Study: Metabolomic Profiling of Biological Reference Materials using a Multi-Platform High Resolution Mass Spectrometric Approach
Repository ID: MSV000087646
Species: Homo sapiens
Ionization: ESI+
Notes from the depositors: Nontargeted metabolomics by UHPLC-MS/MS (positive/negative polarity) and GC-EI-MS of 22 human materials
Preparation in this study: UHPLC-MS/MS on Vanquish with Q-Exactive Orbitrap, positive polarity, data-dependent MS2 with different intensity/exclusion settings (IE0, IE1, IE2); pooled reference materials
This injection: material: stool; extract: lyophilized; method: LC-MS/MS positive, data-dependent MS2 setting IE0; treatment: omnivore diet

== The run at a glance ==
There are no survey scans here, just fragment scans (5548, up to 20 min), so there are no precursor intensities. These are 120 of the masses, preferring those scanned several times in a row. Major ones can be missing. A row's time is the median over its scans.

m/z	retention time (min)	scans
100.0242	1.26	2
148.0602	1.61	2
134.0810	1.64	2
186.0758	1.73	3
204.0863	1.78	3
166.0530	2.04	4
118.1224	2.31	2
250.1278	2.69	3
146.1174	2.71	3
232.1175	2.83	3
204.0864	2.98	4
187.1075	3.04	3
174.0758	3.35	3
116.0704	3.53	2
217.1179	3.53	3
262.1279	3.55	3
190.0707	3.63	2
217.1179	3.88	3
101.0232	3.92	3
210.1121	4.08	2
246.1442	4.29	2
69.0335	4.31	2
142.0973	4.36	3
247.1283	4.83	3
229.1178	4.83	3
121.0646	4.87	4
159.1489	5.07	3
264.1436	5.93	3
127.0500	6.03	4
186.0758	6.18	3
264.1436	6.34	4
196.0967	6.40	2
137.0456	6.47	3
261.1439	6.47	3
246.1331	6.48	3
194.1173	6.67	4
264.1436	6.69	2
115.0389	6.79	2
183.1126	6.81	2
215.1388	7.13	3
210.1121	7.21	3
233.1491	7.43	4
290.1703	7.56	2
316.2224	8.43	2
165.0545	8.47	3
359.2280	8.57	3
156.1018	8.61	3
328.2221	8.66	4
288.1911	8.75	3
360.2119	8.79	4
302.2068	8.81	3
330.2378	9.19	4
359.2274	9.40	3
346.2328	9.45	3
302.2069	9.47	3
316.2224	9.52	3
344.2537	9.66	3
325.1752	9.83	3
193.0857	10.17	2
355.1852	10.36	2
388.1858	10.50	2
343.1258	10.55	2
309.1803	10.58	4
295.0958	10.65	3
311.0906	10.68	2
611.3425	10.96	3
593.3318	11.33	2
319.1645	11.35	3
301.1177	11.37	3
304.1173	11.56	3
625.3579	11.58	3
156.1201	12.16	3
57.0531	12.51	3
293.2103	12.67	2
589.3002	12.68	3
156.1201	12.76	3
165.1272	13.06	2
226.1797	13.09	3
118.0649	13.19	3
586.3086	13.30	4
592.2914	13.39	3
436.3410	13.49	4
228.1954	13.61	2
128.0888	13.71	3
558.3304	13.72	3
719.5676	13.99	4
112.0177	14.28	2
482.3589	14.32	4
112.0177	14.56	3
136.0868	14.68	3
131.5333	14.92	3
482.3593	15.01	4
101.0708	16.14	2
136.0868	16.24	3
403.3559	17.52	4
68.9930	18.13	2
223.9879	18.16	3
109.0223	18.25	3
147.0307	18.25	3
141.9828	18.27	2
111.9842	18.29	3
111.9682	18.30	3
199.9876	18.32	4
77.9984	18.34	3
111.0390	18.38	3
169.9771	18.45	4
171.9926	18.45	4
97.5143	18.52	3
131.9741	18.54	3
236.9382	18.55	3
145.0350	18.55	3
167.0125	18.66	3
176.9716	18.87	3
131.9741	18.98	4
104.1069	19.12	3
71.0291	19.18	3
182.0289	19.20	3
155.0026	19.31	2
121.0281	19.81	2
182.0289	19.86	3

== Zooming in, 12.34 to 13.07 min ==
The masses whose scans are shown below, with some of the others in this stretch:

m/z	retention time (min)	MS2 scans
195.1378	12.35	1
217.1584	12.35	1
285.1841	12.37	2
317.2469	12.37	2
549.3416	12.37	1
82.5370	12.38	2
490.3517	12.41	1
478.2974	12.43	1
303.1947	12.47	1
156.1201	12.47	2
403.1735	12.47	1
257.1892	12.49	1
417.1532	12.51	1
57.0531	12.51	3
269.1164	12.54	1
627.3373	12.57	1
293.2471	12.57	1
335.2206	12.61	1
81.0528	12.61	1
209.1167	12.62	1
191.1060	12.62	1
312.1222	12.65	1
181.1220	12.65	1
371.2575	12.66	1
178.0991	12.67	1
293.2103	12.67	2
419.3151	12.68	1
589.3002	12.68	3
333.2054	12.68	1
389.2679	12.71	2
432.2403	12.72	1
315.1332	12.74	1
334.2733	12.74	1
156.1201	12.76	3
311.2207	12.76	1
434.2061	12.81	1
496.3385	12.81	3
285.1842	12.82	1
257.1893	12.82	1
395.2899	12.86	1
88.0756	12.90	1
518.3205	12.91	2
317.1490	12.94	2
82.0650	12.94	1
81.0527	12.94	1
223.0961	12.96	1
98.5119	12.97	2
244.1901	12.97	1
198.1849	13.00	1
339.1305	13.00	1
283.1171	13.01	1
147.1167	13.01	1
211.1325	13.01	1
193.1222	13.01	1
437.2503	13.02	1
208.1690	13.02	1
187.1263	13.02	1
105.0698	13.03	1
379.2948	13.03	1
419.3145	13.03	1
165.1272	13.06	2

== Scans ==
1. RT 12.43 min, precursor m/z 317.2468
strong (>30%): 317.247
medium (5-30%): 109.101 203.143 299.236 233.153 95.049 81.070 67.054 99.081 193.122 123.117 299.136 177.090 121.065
Composition C21H33O2+; not identified further.
Peaks:
  67.054 C5H7+
  81.070 C6H9+
  95.049 C6H7O+
  99.081 C6H11O+
  109.101 C8H13+
  121.065 C8H9O+
  123.117 C9H15+
  177.090 C11H13O2+
  193.122 C12H17O2+
  203.143 C14H19O+
  233.153 C15H21O2+ (C6H12 lost)
  299.236 C21H31O+ (H2O lost)
  317.247 C21H33O2+ (precursor)

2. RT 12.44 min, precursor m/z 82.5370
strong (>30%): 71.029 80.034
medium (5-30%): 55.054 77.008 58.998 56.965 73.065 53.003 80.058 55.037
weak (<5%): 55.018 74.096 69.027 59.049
No annotation.

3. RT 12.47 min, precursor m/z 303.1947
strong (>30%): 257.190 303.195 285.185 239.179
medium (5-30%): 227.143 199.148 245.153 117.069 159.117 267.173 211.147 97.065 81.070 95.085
Composition C19H27O3+; not identified further.
Peaks:
  81.070 C6H9+
  95.085 C7H11+
  97.065 C6H9O+
  117.069 C9H9+
  159.117 C12H15+
  199.148 C15H19+
  211.147 C16H19+ (C3H8O3 lost)
  227.143 C16H19O+ (C3H8O2 lost)
  239.179 C18H23+ (CH2O2 + H2O lost)
  245.153 C16H21O2+ (C3H6O lost)
  257.190 C18H25O+ (CH2O2 lost)
  285.185 C19H25O2+ (H2O lost)
  303.195 C19H27O3+ (precursor)

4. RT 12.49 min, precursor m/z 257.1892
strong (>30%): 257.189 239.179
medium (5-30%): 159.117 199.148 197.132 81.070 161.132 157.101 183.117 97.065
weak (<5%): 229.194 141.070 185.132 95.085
Composition C18H25O+; not identified further.
Peaks:
  81.070 C6H9+
  95.085 C7H11+
  97.065 C6H9O+
  141.070 C11H9+
  157.101 C12H13+
  159.117 C12H15+ (C6H10O lost)
  161.132 C12H17+ (C6H8O lost)
  183.117 C14H15+ (C4H10O lost)
  185.132 C14H17+ (C4H8O lost)
  197.132 C15H17+ (C3H8O lost)
  199.148 C15H19+ (C3H6O lost)
  229.194 C17H25+ (CO lost)
  239.179 C18H23+ (H2O lost)
  257.189 C18H25O+ (precursor)

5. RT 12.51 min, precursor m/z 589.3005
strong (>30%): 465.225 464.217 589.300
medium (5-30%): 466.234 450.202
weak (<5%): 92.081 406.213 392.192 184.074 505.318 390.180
C33H41N4O6+; most likely C33H40N4O6 as [M+H]+. No structure assigned. Class: Tetrapyrroles and derivatives.
Peaks:
  450.202 C25H28N3O5+
  464.217 C26H30N3O5+
  466.234 C26H32N3O5+
  589.300 C33H41N4O6+ (precursor)
Chance of each structure for C33H40N4O6 [M+H]+:
  CC=C1C(=CC2=NC(=Cc3[nH]c(CC4NC(=O)C(CC)=C4C)c(C)c3CCC(=O)O)C(CCC(=O)O)=C2C)NC(=O)C1C (in silico) 13%
  not listed 87%

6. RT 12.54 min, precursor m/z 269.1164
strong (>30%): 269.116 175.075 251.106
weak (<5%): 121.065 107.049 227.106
Composition C17H17O3+; not identified further.
Peaks:
  107.049 C7H7O+
  121.065 C8H9O+
  175.075 C11H11O2+ (C6H6O lost)
  251.106 C17H15O2+ (H2O lost)
  269.116 C17H17O3+ (precursor)

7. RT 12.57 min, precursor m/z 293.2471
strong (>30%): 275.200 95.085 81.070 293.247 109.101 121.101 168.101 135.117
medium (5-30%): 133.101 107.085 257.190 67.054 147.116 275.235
Low-mass fragments fit 147.116 C11H15+, 135.117 C10H15+, 133.101 C10H13+, 121.101 C9H13+, 109.101 C8H13+, 107.085 C8H11+, 95.085 C7H11+, 81.070 C6H9+, 67.054 C5H7+.

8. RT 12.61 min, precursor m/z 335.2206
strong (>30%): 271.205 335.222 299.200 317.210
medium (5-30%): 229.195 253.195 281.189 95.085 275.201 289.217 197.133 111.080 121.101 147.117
C20H31O4+; most likely C20H30O4 as [M+H]+. No structure assigned.
Peaks:
  95.085 C7H11+
  111.080 C7H11O+
  121.101 C9H13+
  147.117 C11H15+
  229.195 C17H25+
  253.195 C19H25+
  271.205 C19H27O+ (CH2O2 + H2O lost)
  281.189 C20H25O+ (3 H2O lost)
  299.200 C20H27O2+ (2 H2O lost)
  317.210 C20H29O3+ (H2O lost)
  335.222 C20H31O4+ (precursor)
Chance of each structure for C20H30O4 [M+H]+:
  C=CC1(C)CC(O)C2(CCC3C(C)(C(=O)O)CCCC3(C)C2=O)C1 16%
  not listed 84%

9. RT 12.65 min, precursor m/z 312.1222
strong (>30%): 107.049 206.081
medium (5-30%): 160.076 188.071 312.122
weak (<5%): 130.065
Composition C18H18NO4+; not identified further. Class: Indoles and derivatives.
Peaks:
  107.049 C7H7O+
  160.076 C10H10NO+
  188.071 C11H10NO2+
  206.081 C11H12NO3+
  312.122 C18H18NO4+ (precursor)

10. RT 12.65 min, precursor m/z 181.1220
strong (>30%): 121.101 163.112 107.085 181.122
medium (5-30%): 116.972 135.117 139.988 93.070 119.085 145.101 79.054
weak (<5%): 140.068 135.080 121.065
C11H17O2+; most likely C11H16O2 as [M+H]+. No structure assigned.
Peaks:
  79.054 C6H7+
  93.070 C7H9+ (C4H8O2 lost)
  107.085 C8H11+ (C3H6O2 lost)
  119.085 C9H11+ (C2H6O2 lost)
  121.101 C9H13+ (C2H4O2 lost)
  135.117 C10H15+ (CH2O2 lost)
  145.101 C11H13+ (2 H2O lost)
  163.112 C11H15O+ (H2O lost)
  181.122 C11H17O2+ (precursor)

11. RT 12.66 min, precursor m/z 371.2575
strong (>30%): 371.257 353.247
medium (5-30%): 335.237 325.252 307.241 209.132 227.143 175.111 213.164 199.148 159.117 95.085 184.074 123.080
Level 3: related to the [M+H-H2O]+ ion of 12-Ketolithocholic acid, CC(CCC(=O)O)C1CCC2C3CCC4CC(O)CCC4(C)C3CC(=O)C12C, with -H2 (-2.0157 Da). 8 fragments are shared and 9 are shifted. That gives C24H35O3+. The formula is firmer than the structure.
Peaks:
  95.085 C7H11+
  123.080 C8H11O+
  159.117 C12H15+
  199.148 C15H19+
  209.132 C16H17+
  213.164 C16H21+
  227.143 C16H19O+
  307.241 C23H31+ (CH2O2 + H2O lost)
  325.252 C23H33O+ (CH2O2 lost)
  335.237 C24H31O+ (2 H2O lost)
  353.247 C24H33O2+ (H2O lost)
  371.257 C24H35O3+ (precursor)

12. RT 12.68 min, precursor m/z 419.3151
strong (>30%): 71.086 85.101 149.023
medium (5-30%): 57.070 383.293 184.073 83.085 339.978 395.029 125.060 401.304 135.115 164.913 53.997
Composition C26H43O4+; not identified further. Class: Benzene and substituted derivatives.
Peaks:
  57.070 C4H9+
  71.086 C5H11+
  83.085 C6H11+
  85.101 C6H13+
  125.060 C7H9O2+
  149.023 C8H5O3+
  383.293 C26H39O2+ (2 H2O lost)
  401.304 C26H41O3+ (H2O lost)

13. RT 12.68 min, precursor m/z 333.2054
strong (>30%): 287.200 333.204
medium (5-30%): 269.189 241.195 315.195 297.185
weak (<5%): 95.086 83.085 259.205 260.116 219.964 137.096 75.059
Composition C20H29O4+; not identified further.
Peaks:
  83.085 C6H11+
  95.086 C7H11+
  241.195 C18H25+ (C2H4O4 lost)
  259.205 C18H27O+ (C2H2O3 lost)
  269.189 C19H25O+ (CH2O2 + H2O lost)
  287.200 C19H27O2+ (CH2O2 lost)
  297.185 C20H25O2+ (2 H2O lost)
  315.195 C20H27O3+ (H2O lost)
  333.204 C20H29O4+ (precursor)

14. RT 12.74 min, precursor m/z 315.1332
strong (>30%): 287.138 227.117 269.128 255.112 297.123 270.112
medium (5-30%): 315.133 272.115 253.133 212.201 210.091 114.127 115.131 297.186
C17H19N2O4+; most likely C17H18N2O4 as [M+H]+. No structure assigned.
Peaks:
  210.091 C14H12NO+
  227.117 C14H15N2O+ (C3H4O3 lost)
  253.133 C16H17N2O+ (CH2O3 lost)
  255.112 C15H15N2O2+ (C2H4O2 lost)
  269.128 C16H17N2O2+ (CH2O2 lost)
  270.112 C16H16NO3+ (CH3NO lost)
  272.115 C15H16N2O3+•
  287.138 C16H19N2O3+ (CO lost)
  297.123 C17H17N2O3+ (H2O lost)
  315.133 C17H19N2O4+ (precursor)
Chance of each structure for C17H18N2O4 [M+H]+:
  C=CC1=C(C)C(=O)NC1=Cc1[nH]c(C=O)c(CCC(=O)O)c1C 18%
  C=CC1=C(C)C(=Cc2[nH]c(C=O)c(CCC(=O)O)c2C)NC1=O 9%
  not listed 73%

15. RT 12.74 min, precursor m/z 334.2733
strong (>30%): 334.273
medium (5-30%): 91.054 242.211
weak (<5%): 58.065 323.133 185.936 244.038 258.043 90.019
C21H36NO2+; most likely C21H36NO2 as [M]+. No structure assigned.
Peaks:
  58.065 C3H8N+
  91.054 C7H7+
  242.211 C14H28NO2+ (C7H8 lost)
  334.273 C21H36NO2+ (precursor)
Chance of each structure for C21H36NO2 [M]+:
  C[N+](C)(CCCCCCCCCCCC(=O)O)Cc1ccccc1 (in silico) 20%
  not listed 80%

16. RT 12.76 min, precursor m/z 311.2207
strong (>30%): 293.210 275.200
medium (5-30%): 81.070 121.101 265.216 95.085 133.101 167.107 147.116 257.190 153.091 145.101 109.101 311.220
Composition C18H31O4+; not identified further.
Peaks:
  81.070 C6H9+
  95.085 C7H11+
  109.101 C8H13+
  121.101 C9H13+
  133.101 C10H13+
  145.101 C11H13+
  147.116 C11H15+
  153.091 C9H13O2+
  167.107 C10H15O2+
  257.190 C18H25O+ (3 H2O lost)
  265.216 C17H29O2+ (CH2O2 lost)
  275.200 C18H27O2+ (2 H2O lost)
  293.210 C18H29O3+ (H2O lost)
  311.220 C18H31O4+ (precursor)

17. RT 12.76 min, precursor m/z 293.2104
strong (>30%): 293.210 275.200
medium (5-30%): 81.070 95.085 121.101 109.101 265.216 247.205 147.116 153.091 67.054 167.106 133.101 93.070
Composition C18H29O3+; not identified further. Class: Fatty Acyls.
Peaks:
  67.054 C5H7+
  81.070 C6H9+
  93.070 C7H9+
  95.085 C7H11+
  109.101 C8H13+
  121.101 C9H13+
  133.101 C10H13+
  147.116 C11H15+
  153.091 C9H13O2+
  167.106 C10H15O2+
  247.205 C17H27O+ (CH2O2 lost)
  265.216 C17H29O2+ (CO lost)
  275.200 C18H27O2+ (H2O lost)
  293.210 C18H29O3+ (precursor)

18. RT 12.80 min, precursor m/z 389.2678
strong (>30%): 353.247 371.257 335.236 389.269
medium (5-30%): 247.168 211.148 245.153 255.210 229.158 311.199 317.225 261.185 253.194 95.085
Composition C24H37O4+; not identified further. Class: Steroids and steroid derivatives.
Peaks:
  95.085 C7H11+
  211.148 C16H19+
  229.158 C16H21O+
  245.153 C16H21O2+
  253.194 C19H25+
  255.210 C19H27+
  261.185 C17H25O2+
  311.199 C21H27O2+
  317.225 C24H29+
  335.236 C24H31O+ (3 H2O lost)
  353.247 C24H33O2+ (2 H2O lost)
  371.257 C24H35O3+ (H2O lost)
  389.269 C24H37O4+ (precursor)

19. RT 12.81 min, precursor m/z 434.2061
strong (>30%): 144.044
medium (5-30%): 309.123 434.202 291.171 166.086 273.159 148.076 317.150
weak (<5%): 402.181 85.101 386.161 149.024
C25H28N3O4+; most likely C25H27N3O4 as [M+H]+. No structure assigned.
Peaks:
  144.044 C9H6NO+
  148.076 C9H10NO+
  166.086 C9H12NO2+
  273.159 C16H21N2O2+
  291.171 C16H23N2O3+
  309.123 C18H17N2O3+
  317.150 C17H21N2O4+
  402.181 C24H24N3O3+ (CH4O lost)
  434.202 C25H28N3O4+ (precursor)

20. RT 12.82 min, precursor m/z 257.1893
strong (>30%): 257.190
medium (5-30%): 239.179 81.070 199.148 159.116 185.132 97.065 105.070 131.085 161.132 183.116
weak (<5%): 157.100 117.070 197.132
Composition C18H25O+; not identified further.
Peaks:
  81.070 C6H9+
  97.065 C6H9O+
  105.070 C8H9+
  117.070 C9H9+
  131.085 C10H11+
  157.100 C12H13+
  159.116 C12H15+ (C6H10O lost)
  161.132 C12H17+ (C6H8O lost)
  183.116 C14H15+ (C4H10O lost)
  185.132 C14H17+ (C4H8O lost)
  197.132 C15H17+ (C3H8O lost)
  199.148 C15H19+ (C3H6O lost)
  239.179 C18H23+ (H2O lost)
  257.190 C18H25O+ (precursor)

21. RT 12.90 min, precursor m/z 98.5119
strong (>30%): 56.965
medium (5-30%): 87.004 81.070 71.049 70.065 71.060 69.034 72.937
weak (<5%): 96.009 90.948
No confident match or formula.

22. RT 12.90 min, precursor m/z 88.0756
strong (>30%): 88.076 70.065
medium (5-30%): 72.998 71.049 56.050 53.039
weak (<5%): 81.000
C4H10NO+; most likely C4H9NO as [M+H]+. No structure assigned.
Peaks:
  53.039 C4H5+ (H2O + NH3 lost)
  56.050 C3H6N+ (CH4O lost)
  70.065 C4H8N+ (H2O lost)
  71.049 C4H7O+ (NH3 lost)
  88.076 C4H10NO+ (precursor)
Chance of each structure for C4H9NO [M+H]+:
  3-iminobutan-2-ol, CC(=N)C(C)O 10%
  4-iminobutan-2-ol, CC(O)CC=N 8%
  4-iminobutan-1-ol, N=CCCCO 5%
  not listed 77%

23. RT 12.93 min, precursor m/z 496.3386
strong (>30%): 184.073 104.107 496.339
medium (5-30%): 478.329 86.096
LPC 16:0, C24H50NO7P, [M+H]+; lysophosphatidylcholine by its class-specific fragments.
Peaks:
  86.096 C5H12N+
  104.107 C5H14NO+
  184.073 C5H15NO4P+
  478.329 C24H49NO6P+ (H2O lost)
  496.339 C24H51NO7P+ (precursor)

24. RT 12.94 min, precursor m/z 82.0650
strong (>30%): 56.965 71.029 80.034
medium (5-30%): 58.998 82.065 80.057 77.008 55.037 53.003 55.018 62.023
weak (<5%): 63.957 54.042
Ion formula probably C5H8N+. This spectrum alone may not be enough to confirm it. Much of the strong signal is not assigned to this ion.

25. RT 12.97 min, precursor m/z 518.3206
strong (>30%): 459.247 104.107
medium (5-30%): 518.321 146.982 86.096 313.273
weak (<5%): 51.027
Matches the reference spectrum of LPC 16:0: C24H50NO7P, ion [M+Na]+. Compound class: lysophosphatidylcholine.
Peaks:
  86.096 C5H12N+
  104.107 C5H14NO+
  146.982 C2H5NaO4P+
  313.273 C19H37O3+
  459.247 C21H41NaO7P+ (C3H9N lost)
  518.321 C24H50NNaO7P+ (precursor)

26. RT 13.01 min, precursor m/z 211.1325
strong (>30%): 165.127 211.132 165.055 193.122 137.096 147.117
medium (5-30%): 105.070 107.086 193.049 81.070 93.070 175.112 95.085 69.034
C12H19O3+; most likely C12H18O3 as [M+H]+. No structure assigned.
Peaks:
  69.034 C4H5O+
  81.070 C6H9+
  93.070 C7H9+
  95.085 C7H11+
  105.070 C8H9+
  107.086 C8H11+
  137.096 C9H13O+ (C3H6O2 lost)
  147.117 C11H15+ (CH2O2 + H2O lost)
  165.127 C11H17O+ (CH2O2 lost)
  175.112 C12H15O+ (2 H2O lost)
  193.122 C12H17O2+ (H2O lost)
  211.132 C12H19O3+ (precursor)

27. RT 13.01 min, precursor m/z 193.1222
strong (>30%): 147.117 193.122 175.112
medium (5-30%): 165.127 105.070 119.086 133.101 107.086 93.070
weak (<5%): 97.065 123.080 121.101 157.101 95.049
Composition C12H17O2+; not identified further.
Peaks:
  93.070 C7H9+
  97.065 C6H9O+ (C6H8O lost)
  105.070 C8H9+ (C4H8O2 lost)
  107.086 C8H11+ (C4H6O2 lost)
  119.086 C9H11+ (C3H6O2 lost)
  133.101 C10H13+ (C2H4O2 lost)
  147.117 C11H15+ (CH2O2 lost)
  165.127 C11H17O+ (CO lost)
  175.112 C12H15O+ (H2O lost)
  193.122 C12H17O2+ (precursor)

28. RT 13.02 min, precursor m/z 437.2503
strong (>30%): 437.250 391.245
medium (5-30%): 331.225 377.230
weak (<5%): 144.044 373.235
Ranked ion formulas (unconfirmed): C22H38NaO7+ 0.74. Top candidate: [M+Na]+ of C22H38O7. If C22H38NaO7+: assigned ions: 391.245 C21H36NaO5+, 377.230 C20H34NaO5+, 331.225 C21H31O3+. Neutral losses: CH2O2 to 391.245, C2H4O2 to 377.230.

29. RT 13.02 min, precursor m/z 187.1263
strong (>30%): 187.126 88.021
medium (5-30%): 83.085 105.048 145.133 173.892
C9H19N2S+; most likely C9H18N2S as [M+H]+. No structure assigned.
Peaks:
  83.085 C6H11+
  88.021 C3H6NS+ (C6H13N lost)
  105.048 C3H9N2S+ (C6H10 lost)
  187.126 C9H19N2S+ (precursor)
Chance of each structure for C9H18N2S [M+H]+:
  CSCC(N)=NC1CCCCC1 (in silico) 9%
  3-cyclohexyl-1,1-dimethylthiourea, CN(C)C(=S)NC1CCCCC1 8%
  not listed 83%

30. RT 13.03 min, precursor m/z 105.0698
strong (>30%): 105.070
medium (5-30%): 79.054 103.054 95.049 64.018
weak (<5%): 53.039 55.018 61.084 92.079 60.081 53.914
Composition C8H9+; not identified further.

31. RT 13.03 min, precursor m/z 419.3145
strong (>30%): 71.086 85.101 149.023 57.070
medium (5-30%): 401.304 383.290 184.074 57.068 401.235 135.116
Composition C26H43O4+; not identified further. Class: Benzene and substituted derivatives.
Peaks:
  57.070 C4H9+
  71.086 C5H11+
  85.101 C6H13+
  135.116 C10H15+
  149.023 C8H5O3+
  401.304 C26H41O3+ (H2O lost)

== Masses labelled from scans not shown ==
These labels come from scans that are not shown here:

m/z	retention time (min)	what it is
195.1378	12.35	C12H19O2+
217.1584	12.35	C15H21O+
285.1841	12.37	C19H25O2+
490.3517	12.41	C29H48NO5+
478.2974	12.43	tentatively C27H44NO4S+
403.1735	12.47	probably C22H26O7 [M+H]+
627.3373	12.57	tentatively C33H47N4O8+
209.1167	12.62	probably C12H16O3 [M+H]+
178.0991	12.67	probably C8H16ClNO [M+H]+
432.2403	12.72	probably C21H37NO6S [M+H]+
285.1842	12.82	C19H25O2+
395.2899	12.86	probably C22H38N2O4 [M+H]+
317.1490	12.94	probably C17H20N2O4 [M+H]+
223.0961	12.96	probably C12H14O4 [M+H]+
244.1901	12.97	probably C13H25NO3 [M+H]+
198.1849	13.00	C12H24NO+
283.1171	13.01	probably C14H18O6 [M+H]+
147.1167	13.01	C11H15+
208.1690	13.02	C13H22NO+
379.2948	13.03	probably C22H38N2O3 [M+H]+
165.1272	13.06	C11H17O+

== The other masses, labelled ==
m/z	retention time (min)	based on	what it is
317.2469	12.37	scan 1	C21H33O2+
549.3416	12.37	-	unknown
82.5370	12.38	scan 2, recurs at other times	unknown (perhaps background, or a peak's tail)
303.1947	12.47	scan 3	C19H27O3+
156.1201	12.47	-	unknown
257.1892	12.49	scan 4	C18H25O+
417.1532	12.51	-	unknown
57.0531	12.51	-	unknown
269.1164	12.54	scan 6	C17H17O3+
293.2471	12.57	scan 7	unknown
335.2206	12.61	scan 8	probably C20H30O4 [M+H]+
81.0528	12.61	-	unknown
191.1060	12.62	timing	probably [M+H-H2O]+ of the molecule that gives 209.1167 (C12H16O3)
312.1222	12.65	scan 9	C18H18NO4+
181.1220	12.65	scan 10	probably C11H16O2 [M+H]+
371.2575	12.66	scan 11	C24H35O3+
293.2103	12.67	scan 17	C18H29O3+
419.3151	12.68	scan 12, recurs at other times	C26H43O4+ (perhaps background, or a peak's tail)
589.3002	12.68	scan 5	probably C33H40N4O6 [M+H]+
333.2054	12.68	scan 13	C20H29O4+
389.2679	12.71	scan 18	C24H37O4+
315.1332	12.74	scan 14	probably C17H18N2O4 [M+H]+
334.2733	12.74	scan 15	probably C21H36NO2 [M]+
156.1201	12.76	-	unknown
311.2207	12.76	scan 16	C18H31O4+
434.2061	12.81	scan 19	probably C25H27N3O4 [M+H]+
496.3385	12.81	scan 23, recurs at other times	LPC 16:0, C24H50NO7P [M+H]+ (perhaps background, or a peak's tail)
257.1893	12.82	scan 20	C18H25O+
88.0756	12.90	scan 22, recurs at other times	probably C4H9NO [M+H]+ (perhaps background, or a peak's tail)
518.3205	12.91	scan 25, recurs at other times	putatively LPC 16:0, C24H50NO7P [M+Na]+ (perhaps background, or a peak's tail)
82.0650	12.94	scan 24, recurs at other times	tentatively C5H8N+ (the spectrum may be mixed) (perhaps background, or a peak's tail)
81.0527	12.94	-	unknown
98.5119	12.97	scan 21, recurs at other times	unknown (perhaps background, or a peak's tail)
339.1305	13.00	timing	probably [M+Na]+ of the molecule that gives 317.1490 (C17H20N2O4)
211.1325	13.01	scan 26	probably C12H18O3 [M+H]+
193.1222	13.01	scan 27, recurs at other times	C12H17O2+ (perhaps background, or a peak's tail)
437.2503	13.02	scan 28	unknown
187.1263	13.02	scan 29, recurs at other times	probably C9H18N2S [M+H]+ (perhaps background, or a peak's tail)
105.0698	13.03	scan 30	probably C8H9+
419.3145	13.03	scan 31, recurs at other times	C26H43O4+ (perhaps background, or a peak's tail)

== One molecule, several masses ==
- At 12.62 min, 2 masses probably come from one molecule, C12H16O3: 209.1167 [M+H]+ and 191.1060 [M+H-H2O]+.
- At 12.94 min, 2 masses probably come from one molecule, C17H20N2O4: 317.1490 [M+H]+ and 339.1305 [M+Na]+.